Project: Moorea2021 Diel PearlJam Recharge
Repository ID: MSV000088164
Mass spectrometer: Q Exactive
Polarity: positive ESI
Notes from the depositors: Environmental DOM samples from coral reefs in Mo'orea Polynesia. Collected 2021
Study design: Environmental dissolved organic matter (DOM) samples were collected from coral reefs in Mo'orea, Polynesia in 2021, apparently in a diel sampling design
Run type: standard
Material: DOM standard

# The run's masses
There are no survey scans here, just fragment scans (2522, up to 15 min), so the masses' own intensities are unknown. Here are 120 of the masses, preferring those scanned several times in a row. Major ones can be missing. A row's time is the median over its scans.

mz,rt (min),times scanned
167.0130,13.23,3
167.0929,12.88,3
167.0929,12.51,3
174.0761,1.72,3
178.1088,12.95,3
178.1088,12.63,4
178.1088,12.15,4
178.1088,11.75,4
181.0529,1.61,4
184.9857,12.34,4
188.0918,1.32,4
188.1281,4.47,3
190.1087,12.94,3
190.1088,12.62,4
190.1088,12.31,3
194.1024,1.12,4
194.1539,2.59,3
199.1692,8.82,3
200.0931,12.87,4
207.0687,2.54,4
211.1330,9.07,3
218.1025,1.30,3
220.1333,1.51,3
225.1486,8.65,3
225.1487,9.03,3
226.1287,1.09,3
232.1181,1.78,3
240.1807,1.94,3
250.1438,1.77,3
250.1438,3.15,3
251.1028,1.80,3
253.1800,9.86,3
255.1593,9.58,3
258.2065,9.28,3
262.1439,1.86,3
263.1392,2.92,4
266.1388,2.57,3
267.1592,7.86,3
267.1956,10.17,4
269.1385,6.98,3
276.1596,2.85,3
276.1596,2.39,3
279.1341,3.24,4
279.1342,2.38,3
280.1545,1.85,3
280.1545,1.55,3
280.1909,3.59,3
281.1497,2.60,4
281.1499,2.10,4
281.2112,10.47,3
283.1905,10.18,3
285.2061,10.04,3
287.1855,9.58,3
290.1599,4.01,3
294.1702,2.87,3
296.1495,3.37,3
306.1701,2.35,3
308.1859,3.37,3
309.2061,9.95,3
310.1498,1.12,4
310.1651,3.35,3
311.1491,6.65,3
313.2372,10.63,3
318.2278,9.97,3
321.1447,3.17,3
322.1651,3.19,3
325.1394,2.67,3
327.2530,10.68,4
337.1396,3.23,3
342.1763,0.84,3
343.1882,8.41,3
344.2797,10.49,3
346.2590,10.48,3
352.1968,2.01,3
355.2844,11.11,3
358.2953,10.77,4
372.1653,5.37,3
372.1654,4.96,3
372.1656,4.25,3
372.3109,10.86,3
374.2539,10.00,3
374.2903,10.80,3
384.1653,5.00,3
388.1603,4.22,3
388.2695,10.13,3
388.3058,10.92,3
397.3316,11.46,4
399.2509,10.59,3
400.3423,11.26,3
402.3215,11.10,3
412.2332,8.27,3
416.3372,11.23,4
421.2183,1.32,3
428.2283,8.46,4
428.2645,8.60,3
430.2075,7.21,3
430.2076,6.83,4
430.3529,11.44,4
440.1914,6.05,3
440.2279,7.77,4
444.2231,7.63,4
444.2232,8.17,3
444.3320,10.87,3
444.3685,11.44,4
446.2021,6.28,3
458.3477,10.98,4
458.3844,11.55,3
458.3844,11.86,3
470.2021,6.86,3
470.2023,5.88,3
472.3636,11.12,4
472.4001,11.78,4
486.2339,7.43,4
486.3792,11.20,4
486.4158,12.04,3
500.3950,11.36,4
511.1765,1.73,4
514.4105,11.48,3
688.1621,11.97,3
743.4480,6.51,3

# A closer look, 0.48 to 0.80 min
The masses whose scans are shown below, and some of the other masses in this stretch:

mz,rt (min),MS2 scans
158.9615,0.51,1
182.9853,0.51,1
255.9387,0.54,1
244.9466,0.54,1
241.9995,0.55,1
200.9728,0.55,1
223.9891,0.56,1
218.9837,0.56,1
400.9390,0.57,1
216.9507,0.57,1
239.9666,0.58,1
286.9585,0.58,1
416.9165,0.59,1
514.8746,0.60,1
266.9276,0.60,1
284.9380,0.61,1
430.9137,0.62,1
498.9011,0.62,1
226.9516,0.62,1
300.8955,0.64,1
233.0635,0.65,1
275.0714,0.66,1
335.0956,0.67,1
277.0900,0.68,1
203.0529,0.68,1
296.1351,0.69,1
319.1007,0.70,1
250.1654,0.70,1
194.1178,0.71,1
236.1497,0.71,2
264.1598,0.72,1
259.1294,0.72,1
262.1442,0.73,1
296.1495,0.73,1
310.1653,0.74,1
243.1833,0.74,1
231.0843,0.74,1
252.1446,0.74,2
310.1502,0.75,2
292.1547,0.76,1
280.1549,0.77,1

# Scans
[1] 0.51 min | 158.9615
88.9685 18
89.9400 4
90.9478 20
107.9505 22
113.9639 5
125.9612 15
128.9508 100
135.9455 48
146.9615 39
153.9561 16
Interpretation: Reads as salt cluster ion. (p = 0.80)

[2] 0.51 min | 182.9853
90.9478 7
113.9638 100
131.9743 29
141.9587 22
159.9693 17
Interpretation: Reads as inorganic or metal-containing ion. (p = 0.80)

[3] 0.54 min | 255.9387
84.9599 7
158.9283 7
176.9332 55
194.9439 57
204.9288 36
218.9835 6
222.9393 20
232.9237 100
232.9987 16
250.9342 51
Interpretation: Reads as inorganic or metal-containing ion. (p = 0.80)

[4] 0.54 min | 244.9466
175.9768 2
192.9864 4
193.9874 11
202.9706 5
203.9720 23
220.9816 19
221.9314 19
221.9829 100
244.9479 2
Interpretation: Reads as inorganic or metal-containing ion. (p = 0.80)

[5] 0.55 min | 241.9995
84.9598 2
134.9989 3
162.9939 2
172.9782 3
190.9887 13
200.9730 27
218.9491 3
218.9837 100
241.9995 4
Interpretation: Reads as inorganic or metal-containing ion. (p = 0.80)

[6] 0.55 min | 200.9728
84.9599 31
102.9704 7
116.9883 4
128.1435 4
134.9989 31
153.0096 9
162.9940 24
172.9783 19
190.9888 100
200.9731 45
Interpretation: Likely calcium adduct ion: CaC8H3NO3+. (p = 0.93)

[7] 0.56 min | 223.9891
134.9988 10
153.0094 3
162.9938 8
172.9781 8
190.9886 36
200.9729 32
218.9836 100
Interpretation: Reads as metal adduct ion. (p = 0.58)

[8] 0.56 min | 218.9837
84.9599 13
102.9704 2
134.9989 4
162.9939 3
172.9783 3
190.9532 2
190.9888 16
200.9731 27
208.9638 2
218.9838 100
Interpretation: Likely calcium adduct ion: CaC8H5NO4+. (p = 0.67)

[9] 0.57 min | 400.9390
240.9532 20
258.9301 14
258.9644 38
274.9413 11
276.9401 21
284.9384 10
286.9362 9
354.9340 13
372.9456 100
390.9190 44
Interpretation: Reads as inorganic or metal-containing ion. (p = 0.80)

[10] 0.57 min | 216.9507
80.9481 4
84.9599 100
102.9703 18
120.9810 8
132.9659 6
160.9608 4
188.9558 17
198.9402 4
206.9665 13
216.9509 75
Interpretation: Reads as inorganic or metal-containing ion. (p = 0.80)

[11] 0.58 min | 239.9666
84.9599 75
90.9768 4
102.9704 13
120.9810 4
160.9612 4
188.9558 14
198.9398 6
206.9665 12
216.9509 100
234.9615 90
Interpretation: Reads as inorganic or metal-containing ion. (p = 0.80)

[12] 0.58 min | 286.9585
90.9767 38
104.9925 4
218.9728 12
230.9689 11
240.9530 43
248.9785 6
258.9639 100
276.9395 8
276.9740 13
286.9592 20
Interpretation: Reads as inorganic or metal-containing ion. (p = 0.80)

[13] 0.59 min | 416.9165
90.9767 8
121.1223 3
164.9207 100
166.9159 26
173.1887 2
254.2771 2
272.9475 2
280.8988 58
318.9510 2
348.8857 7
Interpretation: Reads as inorganic or metal-containing ion. (p = 0.80)

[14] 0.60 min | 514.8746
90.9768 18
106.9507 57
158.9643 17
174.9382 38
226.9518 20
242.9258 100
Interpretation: Reads as inorganic or metal-containing ion. (p = 0.80)

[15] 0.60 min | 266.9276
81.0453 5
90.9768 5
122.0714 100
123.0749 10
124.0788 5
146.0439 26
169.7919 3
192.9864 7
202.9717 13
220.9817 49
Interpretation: No confident match or formula.

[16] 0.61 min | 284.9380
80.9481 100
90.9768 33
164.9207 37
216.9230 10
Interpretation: Reads as inorganic or metal-containing ion. (p = 0.80)

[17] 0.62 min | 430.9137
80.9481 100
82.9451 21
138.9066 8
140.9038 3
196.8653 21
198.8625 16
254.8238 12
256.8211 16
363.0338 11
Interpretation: Reads as salt cluster ion. (p = 0.80)

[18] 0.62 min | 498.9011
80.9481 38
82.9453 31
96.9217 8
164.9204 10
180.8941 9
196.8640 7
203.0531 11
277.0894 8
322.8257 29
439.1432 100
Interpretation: Reads as salt cluster ion. (p = 0.80)

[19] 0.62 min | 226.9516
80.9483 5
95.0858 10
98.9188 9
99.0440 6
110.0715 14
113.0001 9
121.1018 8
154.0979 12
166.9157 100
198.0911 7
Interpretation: Reads as salt cluster ion. This scan alone may not settle the call. (p = 0.95)

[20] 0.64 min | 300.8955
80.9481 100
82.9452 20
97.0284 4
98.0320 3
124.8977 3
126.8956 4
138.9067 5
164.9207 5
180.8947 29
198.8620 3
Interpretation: Reads as inorganic or metal-containing ion. (p = 0.80)

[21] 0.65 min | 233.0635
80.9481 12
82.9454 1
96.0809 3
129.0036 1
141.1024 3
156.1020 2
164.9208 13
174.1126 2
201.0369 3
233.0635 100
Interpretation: Ion formula probably C7H14NaO7+.

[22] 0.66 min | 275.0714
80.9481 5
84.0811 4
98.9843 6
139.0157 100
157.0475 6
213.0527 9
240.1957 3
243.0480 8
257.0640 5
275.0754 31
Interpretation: Tentative formulas, best first: C8H20O6PS+, score 0.13.

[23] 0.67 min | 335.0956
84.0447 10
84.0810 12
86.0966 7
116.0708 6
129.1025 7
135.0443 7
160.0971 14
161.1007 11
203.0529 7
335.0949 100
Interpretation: Precursor loses C5H8O4 to 203.0529. Low-mass fragments fit 160.0971 C7H14NO3+, 129.1025 C6H13N2O+, 116.0708 C5H10NO2+, 86.0966 C5H12N+, 84.0810 C5H10N+, 84.0447 C4H6NO+.

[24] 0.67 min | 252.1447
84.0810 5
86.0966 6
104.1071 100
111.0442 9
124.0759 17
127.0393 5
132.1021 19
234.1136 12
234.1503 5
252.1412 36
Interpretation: Likely formula C10H22NO6 ([M]+, ion C10H22NO6+). This scan alone may not settle the call. (p = 0.73).
Peak formulas, by exact mass: 132.1021 = C6H14NO2+; 127.0393 = C6H7O3+; 124.0759 = C7H10NO+; 111.0442 = C6H7O2+; 104.1071 = C5H14NO+; 86.0966 = C5H12N+; 84.0810 = C5H10N+
Structure candidates for C10H22NO6 [M]+, most likely first: C[N+](C)(C)CCOC(=O)C(O)C(O)C(O)CO (in silico): 0.14; none of these: 0.86

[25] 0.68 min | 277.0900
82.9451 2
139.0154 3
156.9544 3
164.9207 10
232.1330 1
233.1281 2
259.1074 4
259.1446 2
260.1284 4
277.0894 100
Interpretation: No annotation.

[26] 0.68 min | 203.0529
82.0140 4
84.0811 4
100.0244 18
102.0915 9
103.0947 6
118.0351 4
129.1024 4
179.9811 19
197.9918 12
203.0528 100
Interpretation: No confident match or formula.

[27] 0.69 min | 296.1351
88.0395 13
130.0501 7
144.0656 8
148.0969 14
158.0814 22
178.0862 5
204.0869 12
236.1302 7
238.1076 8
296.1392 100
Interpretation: Low-mass fragments fit 158.0814 C7H12NO3+, 148.0969 C6H14NO3+, 144.0656 C6H10NO3+, 130.0501 C5H8NO3+, 88.0395 C3H6NO2+.

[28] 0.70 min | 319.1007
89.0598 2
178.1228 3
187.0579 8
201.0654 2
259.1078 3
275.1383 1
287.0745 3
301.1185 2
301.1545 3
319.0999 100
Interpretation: Precursor loses CH4O to 287.0745, C5H8O4 to 187.0579. Low-mass fragments fit 89.0598 C4H9O2+.

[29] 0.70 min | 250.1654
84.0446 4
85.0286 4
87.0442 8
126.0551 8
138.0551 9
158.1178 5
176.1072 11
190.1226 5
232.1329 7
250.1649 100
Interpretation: Low-mass fragments fit 158.1178 C8H16NO2+, 87.0442 C4H7O2+.

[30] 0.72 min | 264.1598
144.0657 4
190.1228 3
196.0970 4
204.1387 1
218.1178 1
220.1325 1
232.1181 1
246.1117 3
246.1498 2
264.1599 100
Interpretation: Composition C15H22NO3+; not identified further. This scan alone may not settle the call. (p = 0.93).
Peak formulas, by exact mass: 264.1599 = C15H22NO3+ precursor; 246.1498 = C15H20NO2+ (H2O lost); 220.1325 = C13H18NO2+ (C2H4O lost); 218.1178 = C13H16NO2+ (C2H6O lost); 204.1387 = C13H18NO+ (C2H4O2 lost); 196.0970 = C10H14NO3+ (C5H8 lost); 190.1228 = C12H16NO+ (C3H6O2 lost); 144.0657 = C6H10NO3+

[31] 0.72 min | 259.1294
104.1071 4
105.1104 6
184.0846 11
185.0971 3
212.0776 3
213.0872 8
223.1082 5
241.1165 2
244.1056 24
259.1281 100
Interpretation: Likely formula C11H18N2O5 ([M+H]+, ion C11H19N2O5+). (p = 0.95).
Peak formulas, by exact mass: 259.1281 = C11H19N2O5+ precursor; 244.1056 = C10H16N2O5+•; 223.1082 = C11H15N2O3+ (2 H2O lost); 213.0872 = C9H13N2O4+ (C2H6O lost); 184.0846 = C8H12N2O3+•; 104.1071 = C5H14NO+
Structure candidates for C11H18N2O5 [M+H]+, most likely first: aplysiapalythine C, CN=C1CC(O)(CO)CC(NCC(=O)O)=C1OC: 0.29; COC1=C(NC=C(O)CO)CC(O)(CO)CC1=N (in silico): 0.06; none of these: 0.65

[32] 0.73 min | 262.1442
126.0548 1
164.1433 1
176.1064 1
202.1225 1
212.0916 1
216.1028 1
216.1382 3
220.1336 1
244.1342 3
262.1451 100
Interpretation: Composition C15H20NO3+; not identified further. (p = 0.97).
Peak formulas, by exact mass: 262.1451 = C15H20NO3+ precursor; 244.1342 = C15H18NO2+ (H2O lost); 220.1336 = C13H18NO2+ (C2H2O lost); 216.1382 = C14H18NO+ (CH2O2 lost); 216.1028 = C13H14NO2+ (C2H6O lost); 202.1225 = C13H16NO+ (C2H4O2 lost); 176.1064 = C11H14NO+ (C4H6O2 lost); 164.1433 = C11H18N+ (C4H2O3 lost); 126.0548 = C6H8NO2+
Structure candidates for C15H19NO3 [M+H]+, most likely first: O=C1C=C2C(CCN3C(=O)CC4CCCCC243)CO1: 0.37; O=C1C=C2CCN3C(=O)CC4CCCCC43C2CO1: 0.09; CC1=C2CC34OC3(C)CC3NC34C(C)CC2OC1=O: 0.07; none of these: 0.47

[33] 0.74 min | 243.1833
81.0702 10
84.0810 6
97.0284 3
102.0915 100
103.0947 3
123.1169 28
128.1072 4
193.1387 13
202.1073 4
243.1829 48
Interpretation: Low-mass fragments fit 123.1169 C9H15+, 102.0915 C5H12NO+, 84.0810 C5H10N+, 81.0702 C6H9+.

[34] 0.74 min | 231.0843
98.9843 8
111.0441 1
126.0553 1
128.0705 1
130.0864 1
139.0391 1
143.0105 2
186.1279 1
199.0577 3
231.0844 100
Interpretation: Ion formula probably C8H16NaO6+. This scan alone may not settle the call. (p = 0.74).
Peak formulas, by exact mass: 231.0844 = C8H16NaO6+ precursor; 199.0577 = C7H12NaO5+ (CH4O lost); 139.0391 = C7H7O3+; 111.0441 = C6H7O2+

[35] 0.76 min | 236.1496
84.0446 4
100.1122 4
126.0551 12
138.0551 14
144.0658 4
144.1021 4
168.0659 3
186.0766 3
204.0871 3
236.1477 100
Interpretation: Low-mass fragments fit 144.1021 C7H14NO2+, 100.1122 C6H14N+.

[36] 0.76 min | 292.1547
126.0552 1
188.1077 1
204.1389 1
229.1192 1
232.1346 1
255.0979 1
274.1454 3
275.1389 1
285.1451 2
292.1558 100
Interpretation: Likely formula C16H21NO4 ([M+H]+, ion C16H22NO4+). (p = 0.80).
Peak formulas, by exact mass: 292.1558 = C16H22NO4+ precursor; 204.1389 = C13H18NO+ (C3H4O3 lost); 188.1077 = C12H14NO+; 126.0552 = C6H8NO2+

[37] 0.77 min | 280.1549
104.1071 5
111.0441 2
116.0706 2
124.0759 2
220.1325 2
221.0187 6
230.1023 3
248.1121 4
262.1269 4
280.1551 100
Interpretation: Ion formula probably C15H22NO4+. This scan alone may not settle the call. (p = 0.82).
Peak formulas, by exact mass: 280.1551 = C15H22NO4+ precursor; 220.1325 = C13H18NO2+ (C2H4O2 lost); 124.0759 = C7H10NO+; 116.0706 = C5H10NO2+; 111.0441 = C6H7O2+; 104.1071 = C5H14NO+

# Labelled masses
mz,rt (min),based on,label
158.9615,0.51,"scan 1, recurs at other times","probably a salt cluster ion (perhaps background, or a peak's tail)"
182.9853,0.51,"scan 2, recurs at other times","probably an inorganic or metal-containing ion (perhaps background, or a peak's tail)"
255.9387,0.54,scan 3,probably an inorganic or metal-containing ion
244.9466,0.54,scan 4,probably an inorganic or metal-containing ion
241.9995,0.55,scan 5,probably an inorganic or metal-containing ion
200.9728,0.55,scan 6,probably a calcium adduct ion
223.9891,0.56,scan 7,probably a metal adduct ion
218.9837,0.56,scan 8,probably a calcium adduct ion
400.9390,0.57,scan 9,probably an inorganic or metal-containing ion
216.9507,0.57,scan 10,probably an inorganic or metal-containing ion
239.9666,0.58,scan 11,probably an inorganic or metal-containing ion
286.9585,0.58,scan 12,probably an inorganic or metal-containing ion
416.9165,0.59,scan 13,probably an inorganic or metal-containing ion
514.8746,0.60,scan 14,probably an inorganic or metal-containing ion
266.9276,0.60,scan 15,not assigned
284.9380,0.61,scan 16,probably an inorganic or metal-containing ion
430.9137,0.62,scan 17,probably a salt cluster ion
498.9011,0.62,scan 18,probably a salt cluster ion
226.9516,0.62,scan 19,probably a salt cluster ion
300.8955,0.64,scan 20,probably an inorganic or metal-containing ion
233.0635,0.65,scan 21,tentatively C7H14NaO7+
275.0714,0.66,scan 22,not assigned
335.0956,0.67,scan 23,not assigned
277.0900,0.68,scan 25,not assigned
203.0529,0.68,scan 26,not assigned
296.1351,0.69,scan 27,not assigned
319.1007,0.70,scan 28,not assigned
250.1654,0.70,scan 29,not assigned
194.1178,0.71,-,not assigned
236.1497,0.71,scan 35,not assigned
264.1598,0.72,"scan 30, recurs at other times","probably C15H22NO3+ (perhaps background, or a peak's tail)"
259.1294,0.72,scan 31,probably C11H18N2O5 [M+H]+
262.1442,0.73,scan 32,C15H20NO3+
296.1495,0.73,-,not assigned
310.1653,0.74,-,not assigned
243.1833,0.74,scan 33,not assigned
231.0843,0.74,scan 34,tentatively C8H16NaO6+
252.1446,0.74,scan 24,probably C10H22NO6 [M]+
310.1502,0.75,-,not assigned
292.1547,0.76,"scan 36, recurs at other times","probably C16H21NO4 [M+H]+ (perhaps background, or a peak's tail)"
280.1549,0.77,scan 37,tentatively C15H22NO4+